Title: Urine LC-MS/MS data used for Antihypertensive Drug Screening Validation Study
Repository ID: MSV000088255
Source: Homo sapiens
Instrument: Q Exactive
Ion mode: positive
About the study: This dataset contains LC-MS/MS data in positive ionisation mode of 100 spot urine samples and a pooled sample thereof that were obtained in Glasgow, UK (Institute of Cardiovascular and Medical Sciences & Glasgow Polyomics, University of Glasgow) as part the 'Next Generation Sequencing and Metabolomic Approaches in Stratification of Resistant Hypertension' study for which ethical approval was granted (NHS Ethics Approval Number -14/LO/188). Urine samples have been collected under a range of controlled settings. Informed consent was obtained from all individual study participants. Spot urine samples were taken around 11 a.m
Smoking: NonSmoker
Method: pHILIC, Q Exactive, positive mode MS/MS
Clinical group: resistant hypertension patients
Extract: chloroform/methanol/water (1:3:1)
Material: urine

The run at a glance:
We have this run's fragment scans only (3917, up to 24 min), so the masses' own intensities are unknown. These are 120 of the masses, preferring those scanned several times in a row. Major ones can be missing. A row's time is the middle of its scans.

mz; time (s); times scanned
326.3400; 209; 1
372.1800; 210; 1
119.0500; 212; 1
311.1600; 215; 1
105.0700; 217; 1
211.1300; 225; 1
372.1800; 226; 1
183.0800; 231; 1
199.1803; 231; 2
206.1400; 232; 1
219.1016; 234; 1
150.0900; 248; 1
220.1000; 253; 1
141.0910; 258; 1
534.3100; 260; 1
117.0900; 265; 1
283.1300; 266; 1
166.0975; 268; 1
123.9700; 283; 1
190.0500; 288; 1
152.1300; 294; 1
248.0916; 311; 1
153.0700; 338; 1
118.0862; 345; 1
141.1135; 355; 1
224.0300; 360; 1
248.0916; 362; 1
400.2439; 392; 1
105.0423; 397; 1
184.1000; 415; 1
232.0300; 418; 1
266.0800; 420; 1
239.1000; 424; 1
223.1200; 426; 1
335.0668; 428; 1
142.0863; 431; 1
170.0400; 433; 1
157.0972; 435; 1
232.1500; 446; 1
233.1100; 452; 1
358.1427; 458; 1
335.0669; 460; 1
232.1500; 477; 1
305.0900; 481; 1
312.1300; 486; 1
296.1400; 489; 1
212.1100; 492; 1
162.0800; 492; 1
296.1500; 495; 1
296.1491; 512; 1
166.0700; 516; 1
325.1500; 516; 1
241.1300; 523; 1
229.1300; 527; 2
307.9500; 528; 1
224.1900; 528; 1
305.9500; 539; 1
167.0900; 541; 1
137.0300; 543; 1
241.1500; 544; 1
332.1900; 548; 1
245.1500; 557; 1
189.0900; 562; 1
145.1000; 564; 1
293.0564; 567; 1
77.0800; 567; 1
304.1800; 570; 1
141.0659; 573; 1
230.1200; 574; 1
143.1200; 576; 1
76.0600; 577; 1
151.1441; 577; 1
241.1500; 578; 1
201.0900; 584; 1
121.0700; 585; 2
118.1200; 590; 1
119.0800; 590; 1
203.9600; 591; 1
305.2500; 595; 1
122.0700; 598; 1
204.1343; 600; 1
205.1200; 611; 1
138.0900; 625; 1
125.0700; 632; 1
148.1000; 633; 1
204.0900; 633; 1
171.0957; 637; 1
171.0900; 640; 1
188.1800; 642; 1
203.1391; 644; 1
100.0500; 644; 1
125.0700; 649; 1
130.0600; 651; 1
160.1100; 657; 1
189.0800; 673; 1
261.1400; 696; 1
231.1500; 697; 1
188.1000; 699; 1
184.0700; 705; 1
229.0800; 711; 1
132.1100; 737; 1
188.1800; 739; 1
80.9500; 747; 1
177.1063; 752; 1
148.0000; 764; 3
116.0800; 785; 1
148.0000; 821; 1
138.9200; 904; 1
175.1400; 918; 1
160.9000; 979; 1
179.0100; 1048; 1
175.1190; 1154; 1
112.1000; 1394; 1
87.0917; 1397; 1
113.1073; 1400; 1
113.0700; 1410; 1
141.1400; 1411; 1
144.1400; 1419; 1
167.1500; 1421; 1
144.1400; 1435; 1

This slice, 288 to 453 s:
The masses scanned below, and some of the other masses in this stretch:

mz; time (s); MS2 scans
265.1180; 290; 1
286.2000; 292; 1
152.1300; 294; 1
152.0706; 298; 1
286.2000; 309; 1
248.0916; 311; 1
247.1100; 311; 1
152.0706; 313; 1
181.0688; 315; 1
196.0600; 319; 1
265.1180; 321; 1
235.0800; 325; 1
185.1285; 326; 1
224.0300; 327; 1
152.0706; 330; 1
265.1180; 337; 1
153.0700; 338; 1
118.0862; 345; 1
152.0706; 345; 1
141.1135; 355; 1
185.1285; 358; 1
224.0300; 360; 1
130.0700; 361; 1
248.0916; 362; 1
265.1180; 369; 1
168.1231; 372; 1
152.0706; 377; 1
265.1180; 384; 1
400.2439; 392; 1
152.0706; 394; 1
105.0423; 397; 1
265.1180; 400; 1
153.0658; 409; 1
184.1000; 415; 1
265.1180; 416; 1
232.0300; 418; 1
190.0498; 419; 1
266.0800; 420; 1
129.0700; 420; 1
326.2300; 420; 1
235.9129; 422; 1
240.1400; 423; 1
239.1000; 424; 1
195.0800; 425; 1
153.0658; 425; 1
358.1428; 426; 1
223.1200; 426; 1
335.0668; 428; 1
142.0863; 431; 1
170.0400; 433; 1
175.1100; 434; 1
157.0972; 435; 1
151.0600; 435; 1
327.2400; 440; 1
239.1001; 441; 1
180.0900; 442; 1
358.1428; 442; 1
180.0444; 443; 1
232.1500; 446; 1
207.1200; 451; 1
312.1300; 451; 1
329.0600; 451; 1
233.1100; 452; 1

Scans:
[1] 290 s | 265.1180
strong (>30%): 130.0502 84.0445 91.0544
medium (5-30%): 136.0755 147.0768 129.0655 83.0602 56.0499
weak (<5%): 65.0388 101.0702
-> Neutral formula C13H16N2O4 ([M+H]+); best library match Phenylacetylglutamine, SMILES NC(=O)CCC(NC(=O)Cc1ccccc1)C(=O)O. No standard was run, so an isomer is possible. (Carboxylic acids and derivatives).
Annotated peaks:
  147.0768 = C5H11N2O3+ (piece *NC(CCC(N)=O)C(=O)O)
  136.0755 = C8H10NO+ (piece *NC(=O)Cc1ccccc1)
  130.0502 = C5H8NO3+ (piece *C(CCC(N)=O)C(=O)O)
  129.0655 = C5H9N2O2+
  101.0702 = C4H9N2O+
  91.0544 = C7H7+ benzyl/tropylium
  84.0445 = C4H6NO+
  83.0602 = C4H7N2+
  56.0499 = C3H6N+

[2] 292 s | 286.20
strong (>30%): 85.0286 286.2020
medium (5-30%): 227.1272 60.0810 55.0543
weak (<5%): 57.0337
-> Lipid: CAR 8:1 (C15H27NO4, [M+H]+).
Annotated peaks:
  286.2020 = C15H28NO4+ precursor
  227.1272 = C12H19O4+
  85.0286 = C4H5O2+
  60.0810 = C3H10N+
  55.0543 = C4H7+

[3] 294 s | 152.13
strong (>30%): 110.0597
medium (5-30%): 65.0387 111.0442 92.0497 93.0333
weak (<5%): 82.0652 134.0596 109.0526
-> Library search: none. No confident formula.

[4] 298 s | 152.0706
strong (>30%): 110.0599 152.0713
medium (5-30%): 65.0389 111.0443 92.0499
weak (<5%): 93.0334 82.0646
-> Acetaminophen, C8H9NO2, [M+H]+, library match (level 2). SMILES CC(=O)Nc1ccc(O)cc1 Alternative with the same formula: 2-Acetamidophenol (CC(=O)Nc1ccccc1O). Belongs to Benzenoids > Phenols.
Annotated peaks:
  152.0713 = C8H10NO2+ precursor
  111.0443 = C6H7O2+
  110.0599 = C6H8NO+
  93.0334 = C6H5O+
  92.0499 = C6H6N+
  82.0646 = C5H8N+
  65.0389 = C5H5+

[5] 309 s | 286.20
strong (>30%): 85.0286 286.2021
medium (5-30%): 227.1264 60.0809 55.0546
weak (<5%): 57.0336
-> Fragments are those of a acylcarnitine. Mass fits CAR 8:1, C15H27NO4, as [M+H]+. Double-bond position and branching are not determined.
Annotated peaks:
  286.2021 = C15H28NO4+ precursor
  85.0286 = C4H5O2+
  60.0809 = C3H10N+
  55.0546 = C4H7+

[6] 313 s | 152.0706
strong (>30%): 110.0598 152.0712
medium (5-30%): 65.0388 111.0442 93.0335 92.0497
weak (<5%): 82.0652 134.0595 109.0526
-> 2-Acetamidophenol, C8H9NO2, [M+H]+, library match (level 2). SMILES CC(=O)Nc1ccccc1O The spectrum does not separate it from Acetaminophen (CC(=O)Nc1ccc(O)cc1). Compound class: Benzenoids > Benzene and substituted derivatives.
Annotated peaks:
  152.0712 = C8H10NO2+ precursor
  134.0595 = C8H8NO+
  111.0442 = C6H7O2+
  110.0598 = C6H8NO+
  93.0335 = C6H5O+
  92.0497 = C6H6N+
  82.0652 = C5H8N+
  65.0388 = C5H5+

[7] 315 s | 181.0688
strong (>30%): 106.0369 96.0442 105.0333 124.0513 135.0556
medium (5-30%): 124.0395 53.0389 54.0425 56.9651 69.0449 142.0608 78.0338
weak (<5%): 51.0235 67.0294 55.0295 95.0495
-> Composition C9H10NO3+; not identified further. Confidence 0.98. Likely class: Benzene and substituted derivatives. What was isolated is the M+1 isotope of that ion.

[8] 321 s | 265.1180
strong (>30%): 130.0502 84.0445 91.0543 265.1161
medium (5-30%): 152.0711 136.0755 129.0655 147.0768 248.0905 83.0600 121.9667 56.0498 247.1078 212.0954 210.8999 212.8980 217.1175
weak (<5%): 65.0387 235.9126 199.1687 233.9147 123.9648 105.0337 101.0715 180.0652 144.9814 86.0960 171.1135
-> Formula C13H16N2O4, ion [M+H]+. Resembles Phenylacetylglutamine (NC(=O)CCC(NC(=O)Cc1ccccc1)C(=O)O) but not peak for peak; possibly an isomer. Belongs to Carboxylic acids and derivatives.
Annotated peaks:
  265.1161 = C13H17N2O4+ precursor
  247.1078 = C13H15N2O3+
  147.0768 = C5H11N2O3+
  136.0755 = C8H10NO+
  130.0502 = C5H8NO3+
  129.0655 = C5H9N2O2+
  101.0715 = C4H9N2O+
  91.0543 = C7H7+
  84.0445 = C4H6NO+
  83.0600 = C4H7N2+
  56.0498 = C3H6N+

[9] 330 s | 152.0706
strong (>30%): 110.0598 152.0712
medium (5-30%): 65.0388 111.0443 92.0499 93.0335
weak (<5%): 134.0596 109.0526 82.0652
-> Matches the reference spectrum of 2-Acetamidophenol. Formula C8H9NO2, ion [M+H]+, structure CC(=O)Nc1ccccc1O. Alternative with the same formula: Acetaminophen (CC(=O)Nc1ccc(O)cc1). (Benzenoids > Benzene and substituted derivatives).
Annotated peaks:
  152.0712 = C8H10NO2+ precursor
  134.0596 = C8H8NO+
  111.0443 = C6H7O2+
  110.0598 = C6H8NO+
  93.0335 = C6H5O+
  92.0499 = C6H6N+
  82.0652 = C5H8N+
  65.0388 = C5H5+

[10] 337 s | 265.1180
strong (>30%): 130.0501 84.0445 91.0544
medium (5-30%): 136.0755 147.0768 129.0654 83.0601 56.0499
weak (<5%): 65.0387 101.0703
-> Neutral formula C13H16N2O4 ([M+H]+); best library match Phenylacetylglutamine, SMILES NC(=O)CCC(NC(=O)Cc1ccccc1)C(=O)O. Class: Organic acids and derivatives > Carboxylic acids and derivatives.
Annotated peaks:
  147.0768 = C5H11N2O3+ (piece *NC(CCC(N)=O)C(=O)O)
  136.0755 = C8H10NO+ (piece *NC(=O)Cc1ccccc1)
  130.0501 = C5H8NO3+ (piece *C(CCC(N)=O)C(=O)O)
  129.0654 = C5H9N2O2+
  101.0703 = C4H9N2O+
  91.0544 = C7H7+ benzyl/tropylium
  84.0445 = C4H6NO+
  83.0601 = C4H7N2+
  65.0387 = C5H5+
  56.0499 = C3H6N+

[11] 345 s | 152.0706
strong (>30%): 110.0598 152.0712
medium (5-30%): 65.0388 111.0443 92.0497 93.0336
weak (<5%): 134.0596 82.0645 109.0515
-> [M+H]+ of 2-Acetamidophenol (C8H9NO2); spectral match. CC(=O)Nc1ccccc1O Alternative with the same formula: Acetaminophen (CC(=O)Nc1ccc(O)cc1). Class: Benzene and substituted derivatives.
Annotated peaks:
  152.0712 = C8H10NO2+ precursor
  134.0596 = C8H8NO+
  111.0443 = C6H7O2+
  110.0598 = C6H8NO+
  93.0336 = C6H5O+
  92.0497 = C6H6N+
  82.0645 = C5H8N+
  65.0388 = C5H5+

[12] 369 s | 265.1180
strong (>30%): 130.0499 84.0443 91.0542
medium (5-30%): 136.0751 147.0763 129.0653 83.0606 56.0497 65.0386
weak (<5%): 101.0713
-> Level 2: Phenylacetylglutamine | C13H16N2O4 | [M+H]+ | NC(=O)CCC(NC(=O)Cc1ccccc1)C(=O)O. (Carboxylic acids and derivatives).
Annotated peaks:
  147.0763 = C5H11N2O3+ (piece *NC(CCC(N)=O)C(=O)O)
  136.0751 = C8H10NO+ (piece *NC(=O)Cc1ccccc1)
  130.0499 = C5H8NO3+ (piece *C(CCC(N)=O)C(=O)O)
  129.0653 = C5H9N2O2+
  101.0713 = C4H9N2O+
  91.0542 = C7H7+ benzyl/tropylium
  84.0443 = C4H6NO+
  83.0606 = C4H7N2+
  65.0386 = C5H5+
  56.0497 = C3H6N+

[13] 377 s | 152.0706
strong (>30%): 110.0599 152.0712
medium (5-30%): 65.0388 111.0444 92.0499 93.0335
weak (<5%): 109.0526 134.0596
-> Neutral formula C8H9NO2 ([M+H]+); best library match 2-Acetamidophenol, SMILES c1ccc(NC(C)=O)c(O)c1. The isomer Acetaminophen (CC(=O)Nc1ccc(O)cc1) fits about as well. Compound class: Benzene and substituted derivatives.
Annotated peaks:
  152.0712 = C8H10NO2+ precursor
  134.0596 = C8H8NO+
  111.0444 = C6H7O2+
  110.0599 = C6H8NO+
  93.0335 = C6H5O+
  92.0499 = C6H6N+
  65.0388 = C5H5+

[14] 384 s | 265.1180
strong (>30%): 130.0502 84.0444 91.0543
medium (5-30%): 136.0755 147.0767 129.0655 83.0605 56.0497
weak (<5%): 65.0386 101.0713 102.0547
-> Neutral formula C13H16N2O4 ([M+H]+); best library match Phenylacetylglutamine, SMILES NC(=O)CCC(NC(=O)Cc1ccccc1)C(=O)O. Stereochemistry is not determined. (Carboxylic acids and derivatives).
Annotated peaks:
  147.0767 = C5H11N2O3+ (piece *NC(CCC(N)=O)C(=O)O)
  136.0755 = C8H10NO+ (piece *NC(=O)Cc1ccccc1)
  130.0502 = C5H8NO3+ (piece *C(CCC(N)=O)C(=O)O)
  129.0655 = C5H9N2O2+
  102.0547 = C4H8NO2+
  101.0713 = C4H9N2O+
  91.0543 = C7H7+ benzyl/tropylium
  84.0444 = C4H6NO+
  83.0605 = C4H7N2+
  65.0386 = C5H5+
  56.0497 = C3H6N+

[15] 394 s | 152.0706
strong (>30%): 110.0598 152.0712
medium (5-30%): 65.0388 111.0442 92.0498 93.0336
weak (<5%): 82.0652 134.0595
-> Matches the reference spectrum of 2-Acetamidophenol. Formula C8H9NO2, ion [M+H]+, structure CC(=O)Nc1ccccc1O. Alternative with the same formula: Acetaminophen (CC(=O)Nc1ccc(O)cc1). Compound class: Benzene and substituted derivatives.
Annotated peaks:
  152.0712 = C8H10NO2+ precursor
  134.0595 = C8H8NO+
  111.0442 = C6H7O2+
  110.0598 = C6H8NO+
  93.0336 = C6H5O+
  92.0498 = C6H6N+
  82.0652 = C5H8N+
  65.0388 = C5H5+

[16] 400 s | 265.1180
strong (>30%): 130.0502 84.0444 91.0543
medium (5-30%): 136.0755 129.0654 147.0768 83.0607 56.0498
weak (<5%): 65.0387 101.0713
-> [M+H]+ of Phenylacetylglutamine (C13H16N2O4); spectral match. NC(=O)CCC(NC(=O)Cc1ccccc1)C(=O)O. Compound class: Organic acids and derivatives / Carboxylic acids and derivatives.
Annotated peaks:
  147.0768 = C5H11N2O3+ (piece *NC(CCC(N)=O)C(=O)O)
  136.0755 = C8H10NO+ (piece *NC(=O)Cc1ccccc1)
  130.0502 = C5H8NO3+ (piece *C(CCC(N)=O)C(=O)O)
  129.0654 = C5H9N2O2+
  101.0713 = C4H9N2O+
  91.0543 = C7H7+ benzyl/tropylium
  84.0444 = C4H6NO+
  83.0607 = C4H7N2+
  65.0387 = C5H5+
  56.0498 = C3H6N+

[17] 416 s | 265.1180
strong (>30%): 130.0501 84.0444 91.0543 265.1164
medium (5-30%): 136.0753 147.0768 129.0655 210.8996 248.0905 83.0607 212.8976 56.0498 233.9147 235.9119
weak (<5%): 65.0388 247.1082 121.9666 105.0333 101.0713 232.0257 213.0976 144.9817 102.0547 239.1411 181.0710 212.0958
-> Phenylacetylglutamine, C13H16N2O4, [M+H]+, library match (level 2). SMILES NC(=O)CCC(NC(=O)Cc1ccccc1)C(=O)O A positional isomer or stereoisomer could give the same spectrum. Belongs to Organic acids and derivatives > Carboxylic acids and derivatives.
Annotated peaks:
  265.1164 = C13H17N2O4+ precursor
  247.1082 = C13H15N2O3+
  147.0768 = C5H11N2O3+ (piece *NC(CCC(N)=O)C(=O)O)
  136.0753 = C8H10NO+ (piece *NC(=O)Cc1ccccc1)
  130.0501 = C5H8NO3+ (piece *C(CCC(N)=O)C(=O)O)
  129.0655 = C5H9N2O2+
  102.0547 = C4H8NO2+
  101.0713 = C4H9N2O+
  91.0543 = C7H7+ benzyl/tropylium
  84.0444 = C4H6NO+
  83.0607 = C4H7N2+
  56.0498 = C3H6N+

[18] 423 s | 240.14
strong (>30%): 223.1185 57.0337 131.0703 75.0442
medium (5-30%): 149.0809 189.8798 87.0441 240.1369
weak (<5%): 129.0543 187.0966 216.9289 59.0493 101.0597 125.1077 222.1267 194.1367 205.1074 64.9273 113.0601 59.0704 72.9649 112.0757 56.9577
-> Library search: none. No confident formula. Fragments with one fitting formula: 57.0337 C3H5O+.

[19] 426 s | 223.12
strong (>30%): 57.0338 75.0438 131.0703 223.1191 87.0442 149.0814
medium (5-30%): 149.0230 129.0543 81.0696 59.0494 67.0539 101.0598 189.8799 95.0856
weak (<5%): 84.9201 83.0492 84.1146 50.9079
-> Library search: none. No confident formula. Fragments with one fitting formula: 101.0598 C5H9O2+, 95.0856 C7H11+, 87.0442 C4H7O2+, 81.0696 C6H9+, 75.0438 C3H7O2+, 67.0539 C5H7+, 59.0494 C3H7O+, 57.0338 C3H5O+.

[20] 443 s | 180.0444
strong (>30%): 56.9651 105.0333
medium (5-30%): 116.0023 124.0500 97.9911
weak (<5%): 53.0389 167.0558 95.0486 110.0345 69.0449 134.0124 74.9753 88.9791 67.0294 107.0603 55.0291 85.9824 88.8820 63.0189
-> Probably not a sample metabolite as such: calcium adduct ion, CaC6H10N3O+. Confidence 0.90.

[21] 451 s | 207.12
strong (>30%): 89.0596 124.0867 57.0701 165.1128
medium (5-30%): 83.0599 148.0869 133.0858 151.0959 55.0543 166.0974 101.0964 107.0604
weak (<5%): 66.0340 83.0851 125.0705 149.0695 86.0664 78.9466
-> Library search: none. No confident formula. Fragments with one fitting formula: 133.0858 C6H13O3+, 124.0867 C6H10N3+, 83.0599 C4H7N2+, 57.0701 C4H9+, 55.0543 C4H7+. Often a marker: 133.0858 (polyethylene glycol unit); isomers are possible.

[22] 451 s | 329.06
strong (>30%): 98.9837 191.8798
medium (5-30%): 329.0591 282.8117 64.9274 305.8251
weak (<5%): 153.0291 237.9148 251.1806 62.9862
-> Likely inorganic or metal-containing ion. Confidence 0.65.

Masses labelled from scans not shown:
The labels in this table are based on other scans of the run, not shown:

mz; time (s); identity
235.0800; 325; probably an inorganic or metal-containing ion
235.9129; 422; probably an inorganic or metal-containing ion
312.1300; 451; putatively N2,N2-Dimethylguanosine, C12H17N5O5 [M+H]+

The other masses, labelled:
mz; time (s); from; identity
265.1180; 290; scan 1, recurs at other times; putatively Phenylacetylglutamine, C13H16N2O4 [M+H]+ (perhaps background, or a peak's tail)
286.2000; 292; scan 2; CAR 8:1, C15H27NO4 [M+H]+
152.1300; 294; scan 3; unassigned
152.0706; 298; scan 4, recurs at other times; putatively Acetaminophen or an isomer, C8H9NO2 [M+H]+ (perhaps background, or a peak's tail)
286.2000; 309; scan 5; CAR 8:1, C15H27NO4 [M+H]+
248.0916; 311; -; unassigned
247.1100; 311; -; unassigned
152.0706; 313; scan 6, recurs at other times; putatively 2-Acetamidophenol or an isomer, C8H9NO2 [M+H]+ (perhaps background, or a peak's tail)
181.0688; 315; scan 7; perhaps an isotope peak of C9H10NO3+
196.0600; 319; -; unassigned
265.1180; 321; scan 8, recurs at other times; tentatively Phenylacetylglutamine or an isomer, C13H16N2O4 [M+H]+ (perhaps background, or a peak's tail)
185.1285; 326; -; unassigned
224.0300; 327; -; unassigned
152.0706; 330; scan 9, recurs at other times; putatively 2-Acetamidophenol or an isomer, C8H9NO2 [M+H]+ (perhaps background, or a peak's tail)
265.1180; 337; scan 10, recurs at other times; putatively Phenylacetylglutamine, C13H16N2O4 [M+H]+ (perhaps background, or a peak's tail)
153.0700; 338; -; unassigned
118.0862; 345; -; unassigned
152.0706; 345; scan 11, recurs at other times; putatively 2-Acetamidophenol or an isomer, C8H9NO2 [M+H]+ (perhaps background, or a peak's tail)
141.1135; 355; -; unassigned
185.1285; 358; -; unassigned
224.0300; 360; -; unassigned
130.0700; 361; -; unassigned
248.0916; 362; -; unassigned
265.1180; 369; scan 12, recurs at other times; putatively Phenylacetylglutamine, C13H16N2O4 [M+H]+ (perhaps background, or a peak's tail)
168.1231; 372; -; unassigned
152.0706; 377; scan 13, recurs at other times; putatively 2-Acetamidophenol or an isomer, C8H9NO2 [M+H]+ (perhaps background, or a peak's tail)
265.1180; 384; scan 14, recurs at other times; putatively Phenylacetylglutamine, C13H16N2O4 [M+H]+ (perhaps background, or a peak's tail)
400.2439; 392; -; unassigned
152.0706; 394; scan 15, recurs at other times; putatively 2-Acetamidophenol or an isomer, C8H9NO2 [M+H]+ (perhaps background, or a peak's tail)
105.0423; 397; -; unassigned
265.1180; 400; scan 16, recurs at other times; putatively Phenylacetylglutamine, C13H16N2O4 [M+H]+ (perhaps background, or a peak's tail)
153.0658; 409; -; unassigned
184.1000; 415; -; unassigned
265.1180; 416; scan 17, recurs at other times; putatively Phenylacetylglutamine, C13H16N2O4 [M+H]+ (perhaps background, or a peak's tail)
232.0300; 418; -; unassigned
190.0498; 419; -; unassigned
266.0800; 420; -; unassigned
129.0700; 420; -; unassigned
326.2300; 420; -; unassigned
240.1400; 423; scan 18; unassigned
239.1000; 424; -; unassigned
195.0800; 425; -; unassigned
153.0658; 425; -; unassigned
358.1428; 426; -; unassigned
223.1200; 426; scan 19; unassigned
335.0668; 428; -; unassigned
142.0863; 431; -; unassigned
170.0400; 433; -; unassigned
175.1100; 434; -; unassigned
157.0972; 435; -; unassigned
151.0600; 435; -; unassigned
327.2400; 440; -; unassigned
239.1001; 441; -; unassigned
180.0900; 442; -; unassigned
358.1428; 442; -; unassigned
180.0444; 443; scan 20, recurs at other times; probably a calcium adduct ion (perhaps background, or a peak's tail)
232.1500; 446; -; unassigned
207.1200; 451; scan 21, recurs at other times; unassigned (perhaps background, or a peak's tail)
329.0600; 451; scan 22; probably an inorganic or metal-containing ion
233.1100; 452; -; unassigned